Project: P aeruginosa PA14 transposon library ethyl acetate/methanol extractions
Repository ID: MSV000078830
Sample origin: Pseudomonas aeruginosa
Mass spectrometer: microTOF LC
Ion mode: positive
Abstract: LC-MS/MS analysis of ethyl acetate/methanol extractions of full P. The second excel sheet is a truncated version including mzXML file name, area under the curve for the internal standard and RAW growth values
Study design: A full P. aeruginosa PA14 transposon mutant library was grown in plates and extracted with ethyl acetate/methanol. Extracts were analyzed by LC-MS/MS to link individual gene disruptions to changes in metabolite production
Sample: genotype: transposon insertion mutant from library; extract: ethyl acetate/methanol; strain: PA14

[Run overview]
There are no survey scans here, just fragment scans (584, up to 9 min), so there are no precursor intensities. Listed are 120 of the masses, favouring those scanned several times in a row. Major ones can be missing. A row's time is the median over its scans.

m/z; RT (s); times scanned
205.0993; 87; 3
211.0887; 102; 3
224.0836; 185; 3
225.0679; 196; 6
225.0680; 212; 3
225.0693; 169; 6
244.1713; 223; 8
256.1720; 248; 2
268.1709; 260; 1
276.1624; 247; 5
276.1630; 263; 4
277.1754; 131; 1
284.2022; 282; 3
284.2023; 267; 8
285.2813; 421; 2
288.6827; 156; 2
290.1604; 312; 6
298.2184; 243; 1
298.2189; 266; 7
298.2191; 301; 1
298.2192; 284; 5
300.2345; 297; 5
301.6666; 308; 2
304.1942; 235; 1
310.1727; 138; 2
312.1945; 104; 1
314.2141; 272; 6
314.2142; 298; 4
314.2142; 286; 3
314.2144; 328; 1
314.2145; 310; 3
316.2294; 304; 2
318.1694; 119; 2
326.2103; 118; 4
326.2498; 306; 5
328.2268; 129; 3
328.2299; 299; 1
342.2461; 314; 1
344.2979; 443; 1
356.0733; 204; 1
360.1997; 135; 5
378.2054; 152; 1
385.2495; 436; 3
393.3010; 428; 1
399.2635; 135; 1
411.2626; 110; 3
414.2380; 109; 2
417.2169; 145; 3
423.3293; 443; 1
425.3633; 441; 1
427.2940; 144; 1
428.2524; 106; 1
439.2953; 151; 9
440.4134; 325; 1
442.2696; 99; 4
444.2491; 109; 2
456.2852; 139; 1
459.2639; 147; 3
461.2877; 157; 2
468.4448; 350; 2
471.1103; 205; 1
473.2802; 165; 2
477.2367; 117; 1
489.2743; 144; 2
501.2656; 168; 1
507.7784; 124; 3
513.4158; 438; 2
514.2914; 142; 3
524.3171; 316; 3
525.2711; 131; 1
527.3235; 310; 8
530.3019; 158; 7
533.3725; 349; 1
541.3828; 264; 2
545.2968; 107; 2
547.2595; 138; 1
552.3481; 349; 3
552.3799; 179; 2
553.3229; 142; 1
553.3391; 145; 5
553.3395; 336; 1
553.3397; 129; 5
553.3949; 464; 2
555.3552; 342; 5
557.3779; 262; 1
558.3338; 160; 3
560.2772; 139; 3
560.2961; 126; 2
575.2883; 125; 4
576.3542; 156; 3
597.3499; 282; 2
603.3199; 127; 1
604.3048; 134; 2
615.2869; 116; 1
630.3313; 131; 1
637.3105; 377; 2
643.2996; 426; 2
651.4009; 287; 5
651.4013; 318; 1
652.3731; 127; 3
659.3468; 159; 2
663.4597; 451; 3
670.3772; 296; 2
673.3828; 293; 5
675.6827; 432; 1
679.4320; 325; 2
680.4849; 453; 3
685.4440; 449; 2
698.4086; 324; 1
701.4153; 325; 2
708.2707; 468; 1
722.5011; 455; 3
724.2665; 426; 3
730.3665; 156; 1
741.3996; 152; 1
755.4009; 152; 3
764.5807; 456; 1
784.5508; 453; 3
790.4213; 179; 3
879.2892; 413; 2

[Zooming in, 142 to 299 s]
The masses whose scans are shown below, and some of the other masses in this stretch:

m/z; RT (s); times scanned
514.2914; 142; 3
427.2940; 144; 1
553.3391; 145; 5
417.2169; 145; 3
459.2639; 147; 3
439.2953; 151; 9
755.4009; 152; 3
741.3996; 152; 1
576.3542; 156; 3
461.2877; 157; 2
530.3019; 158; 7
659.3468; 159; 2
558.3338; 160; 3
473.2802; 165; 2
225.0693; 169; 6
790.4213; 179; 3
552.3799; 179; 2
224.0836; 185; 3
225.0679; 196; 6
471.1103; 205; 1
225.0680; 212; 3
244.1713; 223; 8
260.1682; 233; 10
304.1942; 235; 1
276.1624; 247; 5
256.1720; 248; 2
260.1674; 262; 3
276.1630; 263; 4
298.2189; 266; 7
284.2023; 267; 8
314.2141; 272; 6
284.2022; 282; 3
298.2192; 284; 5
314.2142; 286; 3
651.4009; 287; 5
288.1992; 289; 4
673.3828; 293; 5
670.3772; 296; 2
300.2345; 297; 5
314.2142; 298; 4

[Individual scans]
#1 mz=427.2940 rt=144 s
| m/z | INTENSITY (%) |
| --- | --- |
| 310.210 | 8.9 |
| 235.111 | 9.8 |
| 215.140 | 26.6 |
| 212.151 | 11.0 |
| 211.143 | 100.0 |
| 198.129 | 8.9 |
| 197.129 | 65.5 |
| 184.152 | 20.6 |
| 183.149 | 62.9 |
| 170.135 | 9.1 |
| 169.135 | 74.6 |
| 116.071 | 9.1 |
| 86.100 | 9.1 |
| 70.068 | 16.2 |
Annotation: C21H39N4O5+; most likely C21H38N4O5 as [M+H]+. No structure assigned. Confidence 0.86.
Peak assignments: 310.210: C16H28N3O3+ loss of C5H11NO2; 215.140: C10H19N2O3+; 211.143: C11H19N2O2+; 198.129: C14H16N+; 197.129: C10H17N2O2+; 183.149: C10H19N2O+; 169.135: C9H17N2O+; 116.071: C5H10NO2+
Structure candidates for C21H38N4O5 [M+H]+, most likely first: CC(C)CC(NC(=O)C(N)C(C)C)C(=O)N1CCCC1C(=O)NC(C(=O)O)C(C)C: 23%; CCC(C)C(NC(=O)C(N)C(C)C)C(=O)N1CCCC1C(=O)NC(C(=O)O)C(C)C (in silico): 9%; not listed: 68%

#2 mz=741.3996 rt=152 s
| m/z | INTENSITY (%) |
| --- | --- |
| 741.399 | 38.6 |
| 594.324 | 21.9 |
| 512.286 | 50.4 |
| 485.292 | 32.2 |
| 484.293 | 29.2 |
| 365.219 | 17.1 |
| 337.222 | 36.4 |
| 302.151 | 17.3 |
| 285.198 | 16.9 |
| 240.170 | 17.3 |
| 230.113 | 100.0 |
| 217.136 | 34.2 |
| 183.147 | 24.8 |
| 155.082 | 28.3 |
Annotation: [M+H]+ of C36H52N8O9; a weak lead is CCC(C)C(NC(=O)C1CCCN1C(=O)CNC(=O)C1CCCN1C(=O)C(N)Cc1ccccc1)C(=O)N1CCCC1C(=O)NC(CC(N)=O)C(=O)O or something close to it. Confidence 0.60.
Peak assignments: 741.399: C36H53N8O9+ (precursor); 240.170: C12H22N3O2+; 217.136: C13H17N2O+; 155.082: C7H11N2O2+

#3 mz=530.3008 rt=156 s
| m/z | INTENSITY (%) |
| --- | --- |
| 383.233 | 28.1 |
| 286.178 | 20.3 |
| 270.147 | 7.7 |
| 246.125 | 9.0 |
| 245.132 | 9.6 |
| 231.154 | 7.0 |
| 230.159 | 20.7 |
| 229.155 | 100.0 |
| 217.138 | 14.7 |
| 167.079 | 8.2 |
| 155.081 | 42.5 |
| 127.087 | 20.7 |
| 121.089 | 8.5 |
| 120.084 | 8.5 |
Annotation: [M+H]+ of C27H39N5O6; a weak lead is CCC(C)C(NC(=O)C1CCCN1C(=O)CNC(=O)C1CCCN1C(=O)C(N)Cc1ccccc1)C(=O)O or something close to it. Confidence 0.52. Class: Polypeptides.
Peak assignments: 245.132: C19H17+; 229.155: C11H21N2O3+; 155.081: C7H11N2O2+; 127.087: C6H11N2O+
Structure candidates for C27H39N5O6 [M+H]+, most likely first: CCC(C)C(NC(=O)C1CCCN1C(=O)CNC(=O)C1CCCN1C(=O)C(N)Cc1ccccc1)C(=O)O: 36%; CC(C)CC(NC(=O)C1CCCN1C(=O)CNC(=O)C1CCCN1C(=O)C(N)Cc1ccccc1)C(=O)O (in silico): 8%; CCC(C)C(NC(=O)C1CCCN1C(=O)C(Cc1ccccc1)NC(=O)C1CCCN1C(=O)CN)C(=O)O: 4%; not listed: 52%

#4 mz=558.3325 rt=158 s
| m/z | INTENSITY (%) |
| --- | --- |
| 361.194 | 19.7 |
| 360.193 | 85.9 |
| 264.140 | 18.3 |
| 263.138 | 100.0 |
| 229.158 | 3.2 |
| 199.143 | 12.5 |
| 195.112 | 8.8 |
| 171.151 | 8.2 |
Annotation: [M+H]+ of C29H43N5O6; probably CC(C)C(N)C(=O)NC(C(=O)N1CCCC1C(=O)N1CCCC1C(=O)NC(Cc1ccccc1)C(=O)O)C(C)C or a near isomer. Confidence 0.77. Class: Polypeptides.
Peak assignments: 360.193: C19H26N3O4+ loss of C10H18N2O2; 263.138: C14H19N2O3+; 199.143: C10H19N2O2+; 195.112: C10H15N2O2+; 171.151: C9H19N2O+

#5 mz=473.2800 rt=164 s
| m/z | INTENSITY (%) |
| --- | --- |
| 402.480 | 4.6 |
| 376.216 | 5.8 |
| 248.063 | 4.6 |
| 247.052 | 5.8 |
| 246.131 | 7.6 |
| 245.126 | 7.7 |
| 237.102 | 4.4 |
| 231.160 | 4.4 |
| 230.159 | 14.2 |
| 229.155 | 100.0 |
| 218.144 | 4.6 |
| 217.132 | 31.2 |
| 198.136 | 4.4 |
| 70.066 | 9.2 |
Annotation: C25H37N4O5+; most likely C25H36N4O5 as [M+H]+. No structure assigned. Confidence 0.88. Class: Polypeptides. This scan alone may not settle the call.
Peak assignments: 246.131: C11H20NO5+; 237.102: C15H13N2O+; 229.155: C11H21N2O3+; 217.132: C13H17N2O+; 70.066: C4H8N+
Structure candidates for C25H36N4O5 [M+H]+, most likely first: CCC(C)C(NC(=O)C1CCCN1C(=O)C(Cc1ccccc1)NC(=O)C1CCCN1)C(=O)O (in silico): 15%; CC(C)CC(NC(=O)C1CCCN1C(=O)C(Cc1ccccc1)NC(=O)C1CCCN1)C(=O)O (in silico): 3%; not listed: 82%

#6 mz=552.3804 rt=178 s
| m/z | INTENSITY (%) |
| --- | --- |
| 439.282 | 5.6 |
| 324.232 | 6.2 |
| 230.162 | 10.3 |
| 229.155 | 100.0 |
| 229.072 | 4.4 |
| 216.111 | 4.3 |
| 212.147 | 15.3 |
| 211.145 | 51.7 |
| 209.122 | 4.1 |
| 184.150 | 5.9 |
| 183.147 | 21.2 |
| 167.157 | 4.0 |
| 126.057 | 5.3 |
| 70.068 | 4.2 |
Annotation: C28H50N5O6+; most likely C28H49N5O6 as [M+H]+. No structure assigned. Confidence 0.77.
Peak assignments: 439.282: C23H39N2O6+ loss of C5H11N3; 324.232: C17H30N3O3+; 230.162: C9H20N5O2+; 229.155: C11H21N2O3+; 211.145: C11H19N2O2+; 209.122: C6H17N4O4+
Structure candidates for C28H49N5O6 [M+H]+, most likely first: CC(C)CC(N)C(=O)N1CCCC1C(=O)NC(CC(C)C)C(=O)N1CCCC1C(=O)NC(CC(C)C)C(=O)O: 15%; CCC(C)C(N)C(=O)N1CCCC1C(=O)NC(C(=O)N1CCCC1C(=O)NC(C(=O)O)C(C)CC)C(C)CC (in silico): 3%; not listed: 82%

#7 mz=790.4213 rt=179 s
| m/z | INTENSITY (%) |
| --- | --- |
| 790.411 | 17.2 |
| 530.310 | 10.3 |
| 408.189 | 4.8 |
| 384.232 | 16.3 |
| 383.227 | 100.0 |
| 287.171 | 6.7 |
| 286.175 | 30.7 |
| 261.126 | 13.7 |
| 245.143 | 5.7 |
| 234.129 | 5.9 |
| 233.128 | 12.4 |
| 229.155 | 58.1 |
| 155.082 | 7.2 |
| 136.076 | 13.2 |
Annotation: [M+H]+ of C41H55N7O9; a weak lead is CCC(C)C(NC(=O)C1CCCN1C(=O)CNC(=O)C1CCCN1C(=O)C(Cc1ccccc1)NC(=O)C1CCCN1C(=O)C(N)Cc1ccc(O)cc1)C(=O)O or something close to it. Confidence 0.66.
Peak assignments: 790.411: C41H56N7O9+ (precursor); 287.171: C12H23N4O4+; 233.128: C13H17N2O2+; 229.155: C11H21N2O3+; 155.082: C7H11N2O2+; 136.076: C8H10NO+

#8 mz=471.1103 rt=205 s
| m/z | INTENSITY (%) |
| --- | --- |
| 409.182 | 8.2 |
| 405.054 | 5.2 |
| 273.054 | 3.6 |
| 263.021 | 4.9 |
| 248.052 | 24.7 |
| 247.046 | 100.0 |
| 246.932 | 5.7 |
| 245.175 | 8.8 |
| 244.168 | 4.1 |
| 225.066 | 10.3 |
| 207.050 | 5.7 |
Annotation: Tentative composition C26H16N4NaO4+. This scan alone may not settle the call. Confidence 0.63.

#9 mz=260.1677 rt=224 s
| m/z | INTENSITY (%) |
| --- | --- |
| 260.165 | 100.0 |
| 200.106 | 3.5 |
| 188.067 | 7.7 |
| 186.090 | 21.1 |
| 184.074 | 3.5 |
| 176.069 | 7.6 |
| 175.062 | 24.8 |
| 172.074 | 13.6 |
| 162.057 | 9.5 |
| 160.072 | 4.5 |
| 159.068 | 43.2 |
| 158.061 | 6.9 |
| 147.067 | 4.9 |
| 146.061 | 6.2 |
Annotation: Reads as calcium adduct ion (CaC15H26N+). Confidence 0.70.

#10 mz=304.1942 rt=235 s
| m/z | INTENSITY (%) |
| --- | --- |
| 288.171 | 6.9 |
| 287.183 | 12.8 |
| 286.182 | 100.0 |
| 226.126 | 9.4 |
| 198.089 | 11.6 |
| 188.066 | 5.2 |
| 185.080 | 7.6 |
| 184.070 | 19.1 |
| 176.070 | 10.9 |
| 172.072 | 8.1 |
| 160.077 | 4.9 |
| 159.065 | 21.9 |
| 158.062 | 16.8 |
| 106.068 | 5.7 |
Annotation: Tentative composition C18H26NO3+. This scan alone may not settle the call. Confidence 0.76.
Peak assignments: 286.182: C18H24NO2+ loss of H2O; 176.070: C10H10NO2+ loss of C8H16O; 160.077: C10H10NO+ loss of C8H16O2

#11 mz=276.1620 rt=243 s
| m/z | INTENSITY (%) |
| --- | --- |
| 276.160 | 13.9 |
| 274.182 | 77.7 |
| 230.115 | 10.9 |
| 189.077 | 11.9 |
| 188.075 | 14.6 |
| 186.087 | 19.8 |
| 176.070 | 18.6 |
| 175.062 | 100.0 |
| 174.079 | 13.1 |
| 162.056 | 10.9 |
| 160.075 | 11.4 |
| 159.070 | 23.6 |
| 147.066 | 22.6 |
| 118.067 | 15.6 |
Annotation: Ion formula C16H22NO3+; adduct and structure open. This scan alone may not settle the call.

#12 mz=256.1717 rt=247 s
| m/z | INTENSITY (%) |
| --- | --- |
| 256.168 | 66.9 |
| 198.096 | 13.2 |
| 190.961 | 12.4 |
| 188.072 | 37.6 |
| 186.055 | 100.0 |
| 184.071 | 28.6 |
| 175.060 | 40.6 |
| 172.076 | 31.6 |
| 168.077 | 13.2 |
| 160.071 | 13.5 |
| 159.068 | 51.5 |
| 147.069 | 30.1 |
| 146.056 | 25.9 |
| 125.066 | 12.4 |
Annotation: Tentative composition C17H22NO+. Some main peaks are unassigned, so the spectrum may be mixed.

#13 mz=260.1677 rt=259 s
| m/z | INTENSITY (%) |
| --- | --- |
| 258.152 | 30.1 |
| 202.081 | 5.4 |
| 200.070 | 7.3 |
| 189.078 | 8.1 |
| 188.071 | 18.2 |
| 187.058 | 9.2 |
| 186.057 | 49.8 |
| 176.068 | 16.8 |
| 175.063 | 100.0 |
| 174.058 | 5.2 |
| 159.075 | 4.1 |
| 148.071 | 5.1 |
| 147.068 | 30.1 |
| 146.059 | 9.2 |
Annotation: Tentatively 2-heptyl-3-hydroxy-4(1H)-Quinolone, CCCCCCCc1nc2ccccc2c(O)c1O (C16H21NO2, [M+H]+). Confidence 0.51.
Peak assignments: 188.071: C11H10NO2+ loss of C5H12; 146.059: C9H8NO+ loss of C7H14O
Structure candidates for C16H21NO2 [M+H]+, most likely first: 2-heptyl-3-hydroxy-4(1H)-Quinolone, CCCCCCCc1nc2ccccc2c(O)c1O: 51%; not listed: 49%

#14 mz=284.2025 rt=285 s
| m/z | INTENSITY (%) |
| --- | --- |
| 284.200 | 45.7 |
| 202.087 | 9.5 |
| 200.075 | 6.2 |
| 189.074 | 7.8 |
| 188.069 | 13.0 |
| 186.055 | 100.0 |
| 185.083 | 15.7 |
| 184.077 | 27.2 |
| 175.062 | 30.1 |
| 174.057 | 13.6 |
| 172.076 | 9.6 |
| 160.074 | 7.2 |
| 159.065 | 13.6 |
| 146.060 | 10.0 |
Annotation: Reads as calcium adduct ion (CaC13H30N3O+). Confidence 0.91.

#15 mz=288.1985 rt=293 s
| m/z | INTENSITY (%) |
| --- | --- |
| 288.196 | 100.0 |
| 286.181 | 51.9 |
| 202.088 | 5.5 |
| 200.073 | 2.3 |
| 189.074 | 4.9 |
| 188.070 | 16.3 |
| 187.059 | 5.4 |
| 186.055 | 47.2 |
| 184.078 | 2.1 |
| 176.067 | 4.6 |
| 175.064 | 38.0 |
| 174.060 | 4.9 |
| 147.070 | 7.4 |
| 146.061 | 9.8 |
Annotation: Reads as calcium adduct ion (CaC17H30N+). Confidence 0.56.

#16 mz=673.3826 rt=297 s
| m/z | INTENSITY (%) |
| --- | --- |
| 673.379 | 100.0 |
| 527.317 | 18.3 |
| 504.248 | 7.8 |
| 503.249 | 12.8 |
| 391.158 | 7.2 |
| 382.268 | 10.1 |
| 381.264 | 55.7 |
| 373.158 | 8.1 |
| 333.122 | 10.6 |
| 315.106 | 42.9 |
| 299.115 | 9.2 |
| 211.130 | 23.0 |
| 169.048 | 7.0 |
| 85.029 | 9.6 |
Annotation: Tentative composition C32H58NaO13+. Confidence 0.50.
Peak assignments: 673.379: C32H58NaO13+ (precursor); 527.317: C26H48NaO9+ loss of C6H10O4; 299.115: C14H19O7+; 85.029: C4H5O2+
Structure candidates for C32H58O13 [M+Na]+, most likely first: Rha-Rha-C10-C10, CCCCCCCC(CC(=O)O)OC(=O)CC(CCCCCCC)OC1OC(C)C(O)C(O)C1OC1OC(C)C(O)C(O)C1O: 43%; not listed: 57%

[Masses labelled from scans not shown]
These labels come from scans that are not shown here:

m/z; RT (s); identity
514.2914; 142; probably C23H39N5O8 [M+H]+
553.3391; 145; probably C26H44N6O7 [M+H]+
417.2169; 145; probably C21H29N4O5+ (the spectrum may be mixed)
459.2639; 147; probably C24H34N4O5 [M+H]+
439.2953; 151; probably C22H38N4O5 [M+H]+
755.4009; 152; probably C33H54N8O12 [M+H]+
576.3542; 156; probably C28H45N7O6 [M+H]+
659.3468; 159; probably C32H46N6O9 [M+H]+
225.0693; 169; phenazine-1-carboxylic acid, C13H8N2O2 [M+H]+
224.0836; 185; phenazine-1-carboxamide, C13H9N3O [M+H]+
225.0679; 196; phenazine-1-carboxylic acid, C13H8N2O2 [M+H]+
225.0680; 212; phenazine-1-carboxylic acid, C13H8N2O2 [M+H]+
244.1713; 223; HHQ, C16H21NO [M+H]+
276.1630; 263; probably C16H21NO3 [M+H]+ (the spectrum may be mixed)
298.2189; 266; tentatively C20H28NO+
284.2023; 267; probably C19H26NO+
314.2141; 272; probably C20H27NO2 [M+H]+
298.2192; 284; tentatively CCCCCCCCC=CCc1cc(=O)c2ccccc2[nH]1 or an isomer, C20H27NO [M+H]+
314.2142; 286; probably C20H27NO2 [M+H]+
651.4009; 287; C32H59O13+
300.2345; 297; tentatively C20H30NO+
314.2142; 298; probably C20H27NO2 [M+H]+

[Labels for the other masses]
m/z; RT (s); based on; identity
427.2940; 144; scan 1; probably C21H38N4O5 [M+H]+
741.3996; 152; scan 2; tentatively CCC(C)C(NC(=O)C1CCCN1C(=O)CNC(=O)C1CCCN1C(=O)C(N)Cc1ccccc1)C(=O)N1CCCC1C(=O)NC(CC(N)=O)C(=O)O or an isomer, C36H52N8O9 [M+H]+
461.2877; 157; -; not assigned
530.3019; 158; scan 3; tentatively CCC(C)C(NC(=O)C1CCCN1C(=O)CNC(=O)C1CCCN1C(=O)C(N)Cc1ccccc1)C(=O)O or an isomer, C27H39N5O6 [M+H]+
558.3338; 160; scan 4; likely CC(C)C(N)C(=O)NC(C(=O)N1CCCC1C(=O)N1CCCC1C(=O)NC(Cc1ccccc1)C(=O)O)C(C)C or an isomer, C29H43N5O6 [M+H]+
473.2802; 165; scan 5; probably C25H36N4O5 [M+H]+
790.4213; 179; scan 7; tentatively CCC(C)C(NC(=O)C1CCCN1C(=O)CNC(=O)C1CCCN1C(=O)C(Cc1ccccc1)NC(=O)C1CCCN1C(=O)C(N)Cc1ccc(O)cc1)C(=O)O or an isomer, C41H55N7O9 [M+H]+
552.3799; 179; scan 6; probably C28H49N5O6 [M+H]+
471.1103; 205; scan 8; tentatively C26H16N4NaO4+
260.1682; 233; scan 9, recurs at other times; probably a calcium adduct ion (perhaps background, or a peak's tail)
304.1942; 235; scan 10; tentatively C18H26NO3+
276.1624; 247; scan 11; probably C16H22NO3+
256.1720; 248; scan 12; tentatively C17H22NO+ (the spectrum may be mixed)
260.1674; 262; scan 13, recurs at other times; tentatively 2-heptyl-3-hydroxy-4(1H)-Quinolone, C16H21NO2 [M+H]+ (perhaps background, or a peak's tail)
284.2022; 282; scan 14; probably a calcium adduct ion
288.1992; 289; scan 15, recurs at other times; probably a calcium adduct ion (perhaps background, or a peak's tail)
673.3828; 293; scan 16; tentatively C32H58NaO13+
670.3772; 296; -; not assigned